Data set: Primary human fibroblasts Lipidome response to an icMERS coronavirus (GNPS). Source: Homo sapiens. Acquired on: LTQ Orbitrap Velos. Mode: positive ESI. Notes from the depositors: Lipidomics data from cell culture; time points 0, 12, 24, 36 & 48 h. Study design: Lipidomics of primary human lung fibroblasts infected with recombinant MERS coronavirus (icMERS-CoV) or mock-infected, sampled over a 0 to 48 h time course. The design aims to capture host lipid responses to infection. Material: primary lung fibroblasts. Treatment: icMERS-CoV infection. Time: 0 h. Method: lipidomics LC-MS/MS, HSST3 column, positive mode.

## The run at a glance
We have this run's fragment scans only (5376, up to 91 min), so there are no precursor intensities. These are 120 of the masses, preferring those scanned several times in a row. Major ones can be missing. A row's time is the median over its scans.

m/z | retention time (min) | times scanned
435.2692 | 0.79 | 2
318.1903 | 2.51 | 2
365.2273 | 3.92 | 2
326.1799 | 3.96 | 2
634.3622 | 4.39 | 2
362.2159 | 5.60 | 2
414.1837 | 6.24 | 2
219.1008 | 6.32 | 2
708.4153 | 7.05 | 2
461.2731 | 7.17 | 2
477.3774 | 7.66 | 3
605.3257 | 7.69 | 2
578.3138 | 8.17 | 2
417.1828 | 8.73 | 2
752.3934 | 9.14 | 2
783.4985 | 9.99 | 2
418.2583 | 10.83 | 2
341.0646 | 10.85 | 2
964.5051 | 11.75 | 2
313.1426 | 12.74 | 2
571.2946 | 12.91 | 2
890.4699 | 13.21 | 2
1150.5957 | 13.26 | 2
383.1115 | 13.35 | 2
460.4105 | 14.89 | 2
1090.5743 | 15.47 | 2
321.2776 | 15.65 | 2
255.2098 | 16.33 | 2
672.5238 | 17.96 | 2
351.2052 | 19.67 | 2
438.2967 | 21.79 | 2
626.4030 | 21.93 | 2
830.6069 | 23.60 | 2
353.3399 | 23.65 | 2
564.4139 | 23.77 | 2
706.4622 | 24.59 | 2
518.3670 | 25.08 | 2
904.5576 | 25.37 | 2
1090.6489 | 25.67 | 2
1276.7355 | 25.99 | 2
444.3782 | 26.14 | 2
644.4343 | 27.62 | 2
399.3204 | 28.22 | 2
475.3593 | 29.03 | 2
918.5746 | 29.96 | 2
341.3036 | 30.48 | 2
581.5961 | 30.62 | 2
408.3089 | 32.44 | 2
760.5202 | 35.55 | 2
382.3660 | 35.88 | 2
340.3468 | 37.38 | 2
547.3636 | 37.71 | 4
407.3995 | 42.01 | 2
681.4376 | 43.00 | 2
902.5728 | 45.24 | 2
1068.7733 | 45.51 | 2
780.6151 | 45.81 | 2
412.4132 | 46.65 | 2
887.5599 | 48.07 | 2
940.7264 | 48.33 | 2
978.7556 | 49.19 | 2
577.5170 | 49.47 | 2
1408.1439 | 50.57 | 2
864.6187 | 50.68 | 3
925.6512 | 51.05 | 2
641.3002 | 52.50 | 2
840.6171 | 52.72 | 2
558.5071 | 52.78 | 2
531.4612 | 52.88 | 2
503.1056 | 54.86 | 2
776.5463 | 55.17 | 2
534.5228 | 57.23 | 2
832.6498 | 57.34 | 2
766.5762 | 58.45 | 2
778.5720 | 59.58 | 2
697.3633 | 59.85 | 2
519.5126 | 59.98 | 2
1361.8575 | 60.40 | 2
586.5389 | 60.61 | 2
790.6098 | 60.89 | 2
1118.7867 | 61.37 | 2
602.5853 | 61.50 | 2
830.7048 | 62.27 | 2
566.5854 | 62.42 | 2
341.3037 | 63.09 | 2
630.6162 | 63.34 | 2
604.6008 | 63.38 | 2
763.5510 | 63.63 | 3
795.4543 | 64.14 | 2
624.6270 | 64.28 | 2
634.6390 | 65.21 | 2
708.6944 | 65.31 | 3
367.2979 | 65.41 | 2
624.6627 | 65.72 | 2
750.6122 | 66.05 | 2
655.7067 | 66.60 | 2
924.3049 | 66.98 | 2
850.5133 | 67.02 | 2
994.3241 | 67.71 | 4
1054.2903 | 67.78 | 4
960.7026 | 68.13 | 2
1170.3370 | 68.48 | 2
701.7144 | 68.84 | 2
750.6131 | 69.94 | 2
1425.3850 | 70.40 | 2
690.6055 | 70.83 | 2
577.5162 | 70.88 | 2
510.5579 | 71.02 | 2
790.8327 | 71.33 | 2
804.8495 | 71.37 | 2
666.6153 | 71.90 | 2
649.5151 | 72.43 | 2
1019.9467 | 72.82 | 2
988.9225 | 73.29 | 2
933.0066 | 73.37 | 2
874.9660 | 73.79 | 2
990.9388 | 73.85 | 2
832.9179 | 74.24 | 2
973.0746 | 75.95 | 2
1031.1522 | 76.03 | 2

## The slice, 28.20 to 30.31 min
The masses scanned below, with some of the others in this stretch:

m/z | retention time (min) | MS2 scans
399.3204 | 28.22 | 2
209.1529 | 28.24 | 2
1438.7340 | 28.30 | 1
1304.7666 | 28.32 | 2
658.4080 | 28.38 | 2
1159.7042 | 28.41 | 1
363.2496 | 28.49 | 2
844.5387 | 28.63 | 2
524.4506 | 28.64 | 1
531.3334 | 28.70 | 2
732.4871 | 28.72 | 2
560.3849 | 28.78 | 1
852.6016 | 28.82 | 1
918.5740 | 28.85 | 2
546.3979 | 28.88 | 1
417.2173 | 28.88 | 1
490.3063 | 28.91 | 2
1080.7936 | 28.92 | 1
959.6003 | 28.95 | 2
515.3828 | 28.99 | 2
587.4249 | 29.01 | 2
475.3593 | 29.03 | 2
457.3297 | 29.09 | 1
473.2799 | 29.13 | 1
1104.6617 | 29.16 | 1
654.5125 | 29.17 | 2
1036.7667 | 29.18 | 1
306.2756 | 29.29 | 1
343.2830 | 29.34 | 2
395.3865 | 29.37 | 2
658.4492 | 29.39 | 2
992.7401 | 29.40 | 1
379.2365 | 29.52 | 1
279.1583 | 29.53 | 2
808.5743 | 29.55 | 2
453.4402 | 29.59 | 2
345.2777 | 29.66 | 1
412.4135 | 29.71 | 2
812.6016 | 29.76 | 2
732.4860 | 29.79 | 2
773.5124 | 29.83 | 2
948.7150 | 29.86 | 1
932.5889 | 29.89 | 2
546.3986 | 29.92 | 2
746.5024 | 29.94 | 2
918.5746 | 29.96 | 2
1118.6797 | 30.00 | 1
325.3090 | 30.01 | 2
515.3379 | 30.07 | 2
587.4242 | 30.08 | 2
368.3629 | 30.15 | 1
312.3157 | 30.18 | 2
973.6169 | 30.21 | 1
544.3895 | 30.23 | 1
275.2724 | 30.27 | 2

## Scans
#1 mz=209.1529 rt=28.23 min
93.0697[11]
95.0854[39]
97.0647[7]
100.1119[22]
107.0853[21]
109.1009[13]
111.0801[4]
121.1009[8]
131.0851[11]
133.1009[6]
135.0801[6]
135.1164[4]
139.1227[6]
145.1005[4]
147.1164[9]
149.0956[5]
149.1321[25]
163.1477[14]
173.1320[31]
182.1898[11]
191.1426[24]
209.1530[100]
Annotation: Likely formula C13H20O2 ([M+H]+, ion C13H21O2+). (p = 0.75).
Assigned peaks:
93.0697 = C7H9+
95.0854 = C7H11+
97.0647 = C6H9O+
107.0853 = C8H11+
109.1009 = C8H13+
111.0801 = C7H11O+ (C6H10O lost)
121.1009 = C9H13+ (C4H8O2 lost)
131.0851 = C10H11+
133.1009 = C10H13+ (C3H8O2 lost)
135.0801 = C9H11O+ (C4H10O lost)
135.1164 = C10H15+ (C3H6O2 lost)
145.1005 = C11H13+
147.1164 = C11H15+ (C2H6O2 lost)
149.0956 = C10H13O+ (C3H8O lost)
149.1321 = C11H17+ (C2H4O2 lost)
163.1477 = C12H19+ (CH2O2 lost)
173.1320 = C13H17+ (2 H2O lost)
191.1426 = C13H19O+ (H2O lost)
209.1530 = precursor

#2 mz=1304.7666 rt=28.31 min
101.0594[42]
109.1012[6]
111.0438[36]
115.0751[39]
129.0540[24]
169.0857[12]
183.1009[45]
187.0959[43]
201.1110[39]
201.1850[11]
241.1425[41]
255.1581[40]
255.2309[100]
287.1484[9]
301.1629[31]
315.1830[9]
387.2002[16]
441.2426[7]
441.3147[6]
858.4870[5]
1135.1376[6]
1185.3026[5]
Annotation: Low-mass fragments fit 115.0751 C6H11O2+, 111.0438 C6H7O2+, 109.1012 C8H13+, 101.0594 C5H9O2+.

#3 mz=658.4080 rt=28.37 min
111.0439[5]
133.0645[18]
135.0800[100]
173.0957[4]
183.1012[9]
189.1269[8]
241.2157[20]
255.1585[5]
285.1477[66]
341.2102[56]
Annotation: Likely formula C41H52O6 ([M+NH4]+, ion C41H56NO6+). (p = 0.85).
Assigned peaks:
111.0439 = C6H7O2+
133.0645 = C9H9O+
135.0800 = C9H11O+
173.0957 = C12H13O+
183.1012 = C10H15O3+
189.1269 = C13H17O+
241.2157 = C15H29O2+
255.1585 = C14H23O4+
285.1477 = C18H21O3+
341.2102 = C22H29O3+
Candidates for C41H52O6 [M+NH4]+, with the chance of each:
22% CC(C)(C)c1ccc(OCC(O)COc2ccc(C(C)(C)c3ccc(OCC(O)COc4ccc(C(C)(C)C)cc4)cc3)cc2)cc1 (in silico)
78% something else

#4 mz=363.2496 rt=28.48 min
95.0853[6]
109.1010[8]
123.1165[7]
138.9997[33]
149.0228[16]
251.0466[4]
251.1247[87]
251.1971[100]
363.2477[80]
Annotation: Likely Bis(2-ethylhexyl), CCCCC(CC)COC(=O)C=CC(=O)OCC(CC)CCCC or a close isomer (C20H36O4, [M+Na]+). (p = 0.74). Class: Fatty Acyls.
Assigned peaks:
95.0853 = C7H11+
109.1010 = C8H13+
123.1165 = C9H15+
138.9997 = C4H4NaO4+
251.1247 = C12H20NaO4+
251.1971 = C14H28NaO2+
363.2477 = precursor
Candidates for C20H36O4 [M+Na]+, with the chance of each:
47% Bis(2-ethylhexyl), CCCCC(CC)COC(=O)C=CC(=O)OCC(CC)CCCC
7% 2-Butenedioic acid (2Z)-, dioctyl ester, CCCCCCCCOC(=O)C=CC(=O)OCCCCCCCC
3% bis(6-methylheptyl) (Z)-but-2-enedioate, CC(C)CCCCCOC(=O)C=CC(=O)OCCCCCC(C)C
43% something else

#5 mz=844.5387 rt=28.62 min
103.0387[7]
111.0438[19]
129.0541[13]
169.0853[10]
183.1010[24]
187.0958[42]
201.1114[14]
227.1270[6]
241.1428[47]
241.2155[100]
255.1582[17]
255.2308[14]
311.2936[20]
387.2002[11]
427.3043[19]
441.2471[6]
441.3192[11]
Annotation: Low-mass fragments fit 129.0541 C6H9O3+, 111.0438 C6H7O2+, 103.0387 C4H7O3+.

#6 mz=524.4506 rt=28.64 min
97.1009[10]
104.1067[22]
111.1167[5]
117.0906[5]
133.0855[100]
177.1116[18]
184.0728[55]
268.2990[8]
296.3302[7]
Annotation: Low-mass fragments fit 133.0855 C6H13O3+, 117.0906 C6H13O2+, 111.1167 C8H15+, 104.1067 C5H14NO+, 97.1009 C7H13+.

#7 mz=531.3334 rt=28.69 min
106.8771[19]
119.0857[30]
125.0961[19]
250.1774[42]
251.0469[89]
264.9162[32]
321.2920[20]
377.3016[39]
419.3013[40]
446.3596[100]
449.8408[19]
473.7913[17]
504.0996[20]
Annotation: Low-mass fragments fit 125.0961 C8H13O+, 119.0857 C9H11+.

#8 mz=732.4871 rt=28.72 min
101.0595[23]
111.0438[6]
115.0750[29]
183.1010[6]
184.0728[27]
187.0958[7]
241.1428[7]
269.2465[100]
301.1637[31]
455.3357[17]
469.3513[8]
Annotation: Formula candidates: C38H70NO12+ 0.73. Assuming C38H70NO12+: fragment formulas: 469.3513 C27H49O6+, 455.3357 C26H47O6+, 301.1637 C15H25O6+, 269.2465 C17H33O2+, 241.1428 C13H21O4+, 187.0958 C9H15O4+, 183.1010 C10H15O3+, 115.0750 C6H11O2+, 111.0438 C6H7O2+, 101.0595 C5H9O2+.

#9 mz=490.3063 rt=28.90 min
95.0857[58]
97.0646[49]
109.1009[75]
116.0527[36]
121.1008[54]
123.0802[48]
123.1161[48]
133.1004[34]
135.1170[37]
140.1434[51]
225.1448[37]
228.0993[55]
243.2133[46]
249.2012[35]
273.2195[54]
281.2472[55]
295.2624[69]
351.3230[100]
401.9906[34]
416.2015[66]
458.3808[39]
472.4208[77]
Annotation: Best ion formula, uncertain: C28H45NO4P+. Another ion of the same compound would help confirm this.

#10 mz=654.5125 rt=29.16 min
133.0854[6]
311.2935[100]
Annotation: Tentatively CCCCCCCCCCCCCCCCCC(=O)OCCOCCOCCOCCOCCOCCOCCOCCO or a related isomer (C34H68O10, [M+NH4]+). (p = 0.56). Class: Fatty Acyls.
Assigned peaks:
311.2935 = C20H39O2+

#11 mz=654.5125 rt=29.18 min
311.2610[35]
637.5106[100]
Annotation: Likely inorganic or metal-containing ion. (p = 0.65)

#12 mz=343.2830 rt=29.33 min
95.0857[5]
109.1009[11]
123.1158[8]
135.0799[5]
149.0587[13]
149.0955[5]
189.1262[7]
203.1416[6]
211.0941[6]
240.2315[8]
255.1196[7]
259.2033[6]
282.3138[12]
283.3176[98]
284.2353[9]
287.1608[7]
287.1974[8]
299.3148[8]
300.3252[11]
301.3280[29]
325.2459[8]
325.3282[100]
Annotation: Low-mass fragments fit 135.0799 C9H11O+, 123.1158 C9H15+, 109.1009 C8H13+, 95.0857 C7H11+.

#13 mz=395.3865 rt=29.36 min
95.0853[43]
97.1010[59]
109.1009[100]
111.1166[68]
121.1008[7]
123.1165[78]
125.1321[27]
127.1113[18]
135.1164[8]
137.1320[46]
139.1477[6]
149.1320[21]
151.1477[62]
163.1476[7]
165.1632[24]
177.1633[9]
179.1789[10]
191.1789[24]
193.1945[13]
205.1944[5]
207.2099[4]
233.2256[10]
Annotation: Likely formula C26H50O2 ([M+H]+, ion C26H51O2+). (p = 0.80).
Assigned peaks:
95.0853 = C7H11+
97.1010 = C7H13+
109.1009 = C8H13+
111.1166 = C8H15+
121.1008 = C9H13+
123.1165 = C9H15+
125.1321 = C9H17+
127.1113 = C8H15O+
135.1164 = C10H15+
137.1320 = C10H17+
139.1477 = C10H19+
149.1320 = C11H17+
151.1477 = C11H19+
163.1476 = C12H19+
165.1632 = C12H21+
177.1633 = C13H21+
179.1789 = C13H23+
191.1789 = C14H23+
193.1945 = C14H25+
205.1944 = C15H25+
207.2099 = C15H27+

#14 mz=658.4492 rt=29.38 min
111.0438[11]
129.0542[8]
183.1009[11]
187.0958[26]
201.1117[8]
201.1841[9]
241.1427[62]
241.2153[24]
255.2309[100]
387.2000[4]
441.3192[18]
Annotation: Best ion formula, uncertain: C35H64NO10+. (p = 0.51).
Assigned peaks:
111.0438 = C6H7O2+
129.0542 = C6H9O3+
183.1009 = C10H15O3+
187.0958 = C9H15O4+
201.1117 = C10H17O4+
201.1841 = C12H25O2+
241.1427 = C13H21O4+
241.2153 = C15H29O2+
255.2309 = C16H31O2+
387.2000 = C19H31O8+
441.3192 = C25H45O6+

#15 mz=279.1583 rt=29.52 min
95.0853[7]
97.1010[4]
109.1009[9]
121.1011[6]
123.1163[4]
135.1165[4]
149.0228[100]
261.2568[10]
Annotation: Likely formula C16H22O4 ([M+H]+, ion C16H23O4+). (p = 0.98). Class: Benzene and substituted derivatives.
Assigned peaks:
95.0853 = C7H11+
97.1010 = C7H13+
109.1009 = C8H13+
121.1011 = C9H13+
123.1163 = C9H15+
135.1165 = C10H15+
149.0228 = C8H5O3+
Candidates for C16H22O4 [M+H]+, with the chance of each:
15% Dibutyl phthalate, CCCCOC(=O)c1ccccc1C(=O)OCCCC
9% Diisobutyl phthalate, CC(C)COC(=O)c1ccccc1C(=O)OCC(C)C
5% MEHP, CCCCC(CC)COC(=O)c1ccccc1C(=O)O
71% something else

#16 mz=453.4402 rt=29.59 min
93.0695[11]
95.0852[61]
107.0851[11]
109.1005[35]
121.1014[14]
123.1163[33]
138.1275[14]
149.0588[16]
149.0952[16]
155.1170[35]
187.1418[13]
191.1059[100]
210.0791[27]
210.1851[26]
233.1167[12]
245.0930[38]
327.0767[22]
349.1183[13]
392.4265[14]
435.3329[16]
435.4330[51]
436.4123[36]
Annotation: Best ion formula, uncertain: C28H57N2O2+.

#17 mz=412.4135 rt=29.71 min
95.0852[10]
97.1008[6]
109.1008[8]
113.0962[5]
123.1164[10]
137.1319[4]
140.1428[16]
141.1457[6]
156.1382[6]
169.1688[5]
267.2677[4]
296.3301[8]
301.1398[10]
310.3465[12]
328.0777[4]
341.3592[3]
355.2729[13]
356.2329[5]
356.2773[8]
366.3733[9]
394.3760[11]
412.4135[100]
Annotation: Best ion formula, uncertain: C26H54NO2+. A better scan would help confirm this. (p = 0.88).
Assigned peaks:
95.0852 = C7H11+
97.1008 = C7H13+
109.1008 = C8H13+
113.0962 = C7H13O+
123.1164 = C9H15+
137.1319 = C10H17+
140.1428 = C9H18N+
156.1382 = C9H18NO+
267.2677 = C18H35O+
296.3301 = C20H42N+
310.3465 = C21H44N+
366.3733 = C24H48NO+ (C2H6O lost)
412.4135 = precursor

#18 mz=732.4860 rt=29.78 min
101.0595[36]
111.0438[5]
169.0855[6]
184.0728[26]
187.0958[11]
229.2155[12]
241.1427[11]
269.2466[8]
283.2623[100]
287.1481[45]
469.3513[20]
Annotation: Formula candidates: C38H70NO12+ 0.71. Assuming C38H70NO12+: fragment formulas: 469.3513 C27H49O6+, 287.1481 C14H23O6+, 283.2623 C18H35O2+, 269.2466 C17H33O2+, 241.1427 C13H21O4+, 229.2155 C14H29O2+, 187.0958 C9H15O4+, 169.0855 C9H13O3+, 111.0438 C6H7O2+, 101.0595 C5H9O2+.

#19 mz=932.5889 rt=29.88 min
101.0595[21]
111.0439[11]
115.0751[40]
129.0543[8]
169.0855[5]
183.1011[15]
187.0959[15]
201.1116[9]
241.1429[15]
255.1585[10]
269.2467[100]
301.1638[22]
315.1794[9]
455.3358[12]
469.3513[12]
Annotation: Low-mass fragments fit 129.0543 C6H9O3+, 115.0751 C6H11O2+, 111.0439 C6H7O2+, 101.0595 C5H9O2+.

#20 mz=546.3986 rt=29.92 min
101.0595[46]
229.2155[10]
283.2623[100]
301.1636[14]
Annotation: Formula candidates: C29H56NO8+ 0.83. Assuming C29H56NO8+: assigned product ions: 301.1636 C15H25O6+, 283.2623 C18H35O2+, 229.2155 C14H29O2+, 101.0595 C5H9O2+.

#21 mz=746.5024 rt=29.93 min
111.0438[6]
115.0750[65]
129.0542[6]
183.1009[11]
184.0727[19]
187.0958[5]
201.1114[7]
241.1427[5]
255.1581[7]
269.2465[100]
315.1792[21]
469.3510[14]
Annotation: Formula candidates: C39H72NO12+ 0.72. Assuming C39H72NO12+: assigned product ions: 469.3510 C27H49O6+, 315.1792 C16H27O6+, 269.2465 C17H33O2+, 255.1581 C14H23O4+, 241.1427 C13H21O4+, 201.1114 C10H17O4+, 187.0958 C9H15O4+, 183.1009 C10H15O3+, 129.0542 C6H9O3+, 115.0750 C6H11O2+, 111.0438 C6H7O2+.

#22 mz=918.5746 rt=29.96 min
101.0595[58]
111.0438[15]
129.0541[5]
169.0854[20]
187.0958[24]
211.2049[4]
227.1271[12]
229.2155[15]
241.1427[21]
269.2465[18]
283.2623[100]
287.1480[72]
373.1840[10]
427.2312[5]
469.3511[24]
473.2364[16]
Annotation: Low-mass fragments fit 111.0438 C6H7O2+, 101.0595 C5H9O2+.

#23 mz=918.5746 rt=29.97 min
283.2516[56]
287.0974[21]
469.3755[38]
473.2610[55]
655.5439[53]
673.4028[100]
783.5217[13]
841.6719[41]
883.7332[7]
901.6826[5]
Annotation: Best ion formula, uncertain: C47H84NO16+. (p = 0.58).
Assigned peaks:
287.0974 = C9H19O10+
473.2610 = C23H39NO9+•
655.5439 = C46H71O2+
673.4028 = C34H59NO12+•
783.5217 = C43H75O12+

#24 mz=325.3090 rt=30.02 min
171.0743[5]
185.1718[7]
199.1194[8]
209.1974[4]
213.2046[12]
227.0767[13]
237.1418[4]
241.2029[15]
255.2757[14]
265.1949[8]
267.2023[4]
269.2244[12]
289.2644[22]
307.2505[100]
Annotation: Composition C21H41O2+; not identified further. A better scan would help confirm this. Some main peaks are unassigned, so the spectrum may be mixed.

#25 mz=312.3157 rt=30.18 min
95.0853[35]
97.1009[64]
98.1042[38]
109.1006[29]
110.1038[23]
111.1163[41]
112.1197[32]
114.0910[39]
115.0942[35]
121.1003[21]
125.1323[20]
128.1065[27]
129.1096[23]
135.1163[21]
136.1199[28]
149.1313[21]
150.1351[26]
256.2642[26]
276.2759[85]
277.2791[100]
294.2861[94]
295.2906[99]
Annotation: Mass differences fit NH3 to 295.2906, H2O + NH3 to 277.2791. Low-mass fragments fit 111.1163 C8H15+, 109.1006 C8H13+, 97.1009 C7H13+, 95.0853 C7H11+.

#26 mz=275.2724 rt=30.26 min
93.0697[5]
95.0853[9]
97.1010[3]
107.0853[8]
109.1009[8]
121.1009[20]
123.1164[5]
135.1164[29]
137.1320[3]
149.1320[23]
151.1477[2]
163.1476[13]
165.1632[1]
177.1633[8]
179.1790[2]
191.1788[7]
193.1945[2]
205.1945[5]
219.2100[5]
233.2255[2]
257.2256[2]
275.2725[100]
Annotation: Composition C20H35+; not identified further. (p = 1.00). Class: Unsaturated hydrocarbons.
Assigned peaks:
93.0697 = C7H9+
95.0853 = C7H11+
97.1010 = C7H13+
107.0853 = C8H11+
109.1009 = C8H13+
121.1009 = C9H13+
123.1164 = C9H15+
135.1164 = C10H15+
137.1320 = C10H17+
149.1320 = C11H17+
151.1477 = C11H19+
163.1476 = C12H19+
165.1632 = C12H21+
177.1633 = C13H21+ (C7H14 lost)
179.1790 = C13H23+ (C7H12 lost)
191.1788 = C14H23+ (C6H12 lost)
193.1945 = C14H25+ (C6H10 lost)
205.1945 = C15H25+ (C5H10 lost)
219.2100 = C16H27+ (C4H8 lost)
233.2255 = C17H29+ (C3H6 lost)
275.2725 = precursor

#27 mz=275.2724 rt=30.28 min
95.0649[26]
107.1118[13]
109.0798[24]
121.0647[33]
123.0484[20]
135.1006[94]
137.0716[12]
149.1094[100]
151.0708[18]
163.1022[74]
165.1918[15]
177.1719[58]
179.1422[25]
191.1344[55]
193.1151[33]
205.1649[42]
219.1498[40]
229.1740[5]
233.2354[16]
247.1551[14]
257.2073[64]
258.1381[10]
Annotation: Composition C20H35+; not identified further. A better scan would help confirm this. Some main peaks are unassigned, so the spectrum may be mixed.

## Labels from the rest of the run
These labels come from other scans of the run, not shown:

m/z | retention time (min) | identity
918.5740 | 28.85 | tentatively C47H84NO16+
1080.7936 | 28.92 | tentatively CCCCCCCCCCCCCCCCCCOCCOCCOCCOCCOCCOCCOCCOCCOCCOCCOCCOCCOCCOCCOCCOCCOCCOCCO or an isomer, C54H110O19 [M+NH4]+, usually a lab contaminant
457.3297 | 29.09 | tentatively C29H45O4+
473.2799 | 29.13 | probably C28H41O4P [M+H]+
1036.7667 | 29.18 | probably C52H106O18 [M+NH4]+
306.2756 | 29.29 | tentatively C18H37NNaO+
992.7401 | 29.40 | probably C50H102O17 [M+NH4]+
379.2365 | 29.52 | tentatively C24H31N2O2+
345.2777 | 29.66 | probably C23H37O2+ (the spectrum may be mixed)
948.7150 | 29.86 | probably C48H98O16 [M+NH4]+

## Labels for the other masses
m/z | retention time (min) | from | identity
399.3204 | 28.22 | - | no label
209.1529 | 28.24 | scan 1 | probably C13H20O2 [M+H]+
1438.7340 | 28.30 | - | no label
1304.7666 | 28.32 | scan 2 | no label
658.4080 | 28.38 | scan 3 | probably C41H52O6 [M+NH4]+
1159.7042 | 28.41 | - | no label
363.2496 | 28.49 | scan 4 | likely Bis(2-ethylhexyl) or an isomer, C20H36O4 [M+Na]+, usually a lab contaminant
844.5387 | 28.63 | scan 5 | no label
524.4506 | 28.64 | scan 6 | no label
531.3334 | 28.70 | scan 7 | no label
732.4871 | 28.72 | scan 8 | no label
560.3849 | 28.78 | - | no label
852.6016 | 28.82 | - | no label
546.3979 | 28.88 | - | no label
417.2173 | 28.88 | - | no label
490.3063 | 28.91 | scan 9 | tentatively C28H45NO4P+
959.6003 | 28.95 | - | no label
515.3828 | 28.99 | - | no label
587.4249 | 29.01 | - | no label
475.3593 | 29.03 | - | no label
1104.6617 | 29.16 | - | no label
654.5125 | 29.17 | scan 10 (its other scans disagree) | tentatively CCCCCCCCCCCCCCCCCC(=O)OCCOCCOCCOCCOCCOCCOCCOCCO or an isomer, C34H68O10 [M+NH4]+, usually a lab contaminant
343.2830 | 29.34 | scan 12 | no label
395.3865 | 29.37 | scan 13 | probably C26H50O2 [M+H]+
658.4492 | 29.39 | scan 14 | tentatively C35H64NO10+
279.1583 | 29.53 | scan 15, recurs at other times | probably C16H22O4 [M+H]+ (perhaps background, or a peak's tail)
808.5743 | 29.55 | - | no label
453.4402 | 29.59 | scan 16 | tentatively C28H57N2O2+
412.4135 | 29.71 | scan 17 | tentatively C26H54NO2+
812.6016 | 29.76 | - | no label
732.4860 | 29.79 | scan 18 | no label
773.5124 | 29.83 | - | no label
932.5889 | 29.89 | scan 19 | no label
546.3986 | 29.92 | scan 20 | no label
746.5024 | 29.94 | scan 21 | no label
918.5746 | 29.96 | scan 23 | tentatively C47H84NO16+
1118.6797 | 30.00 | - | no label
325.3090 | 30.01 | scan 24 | probably C21H41O2+ (the spectrum may be mixed)
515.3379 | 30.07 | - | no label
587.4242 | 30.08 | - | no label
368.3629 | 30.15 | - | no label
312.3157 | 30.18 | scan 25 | no label
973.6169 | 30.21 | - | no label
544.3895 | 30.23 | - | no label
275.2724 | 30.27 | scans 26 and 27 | C20H35+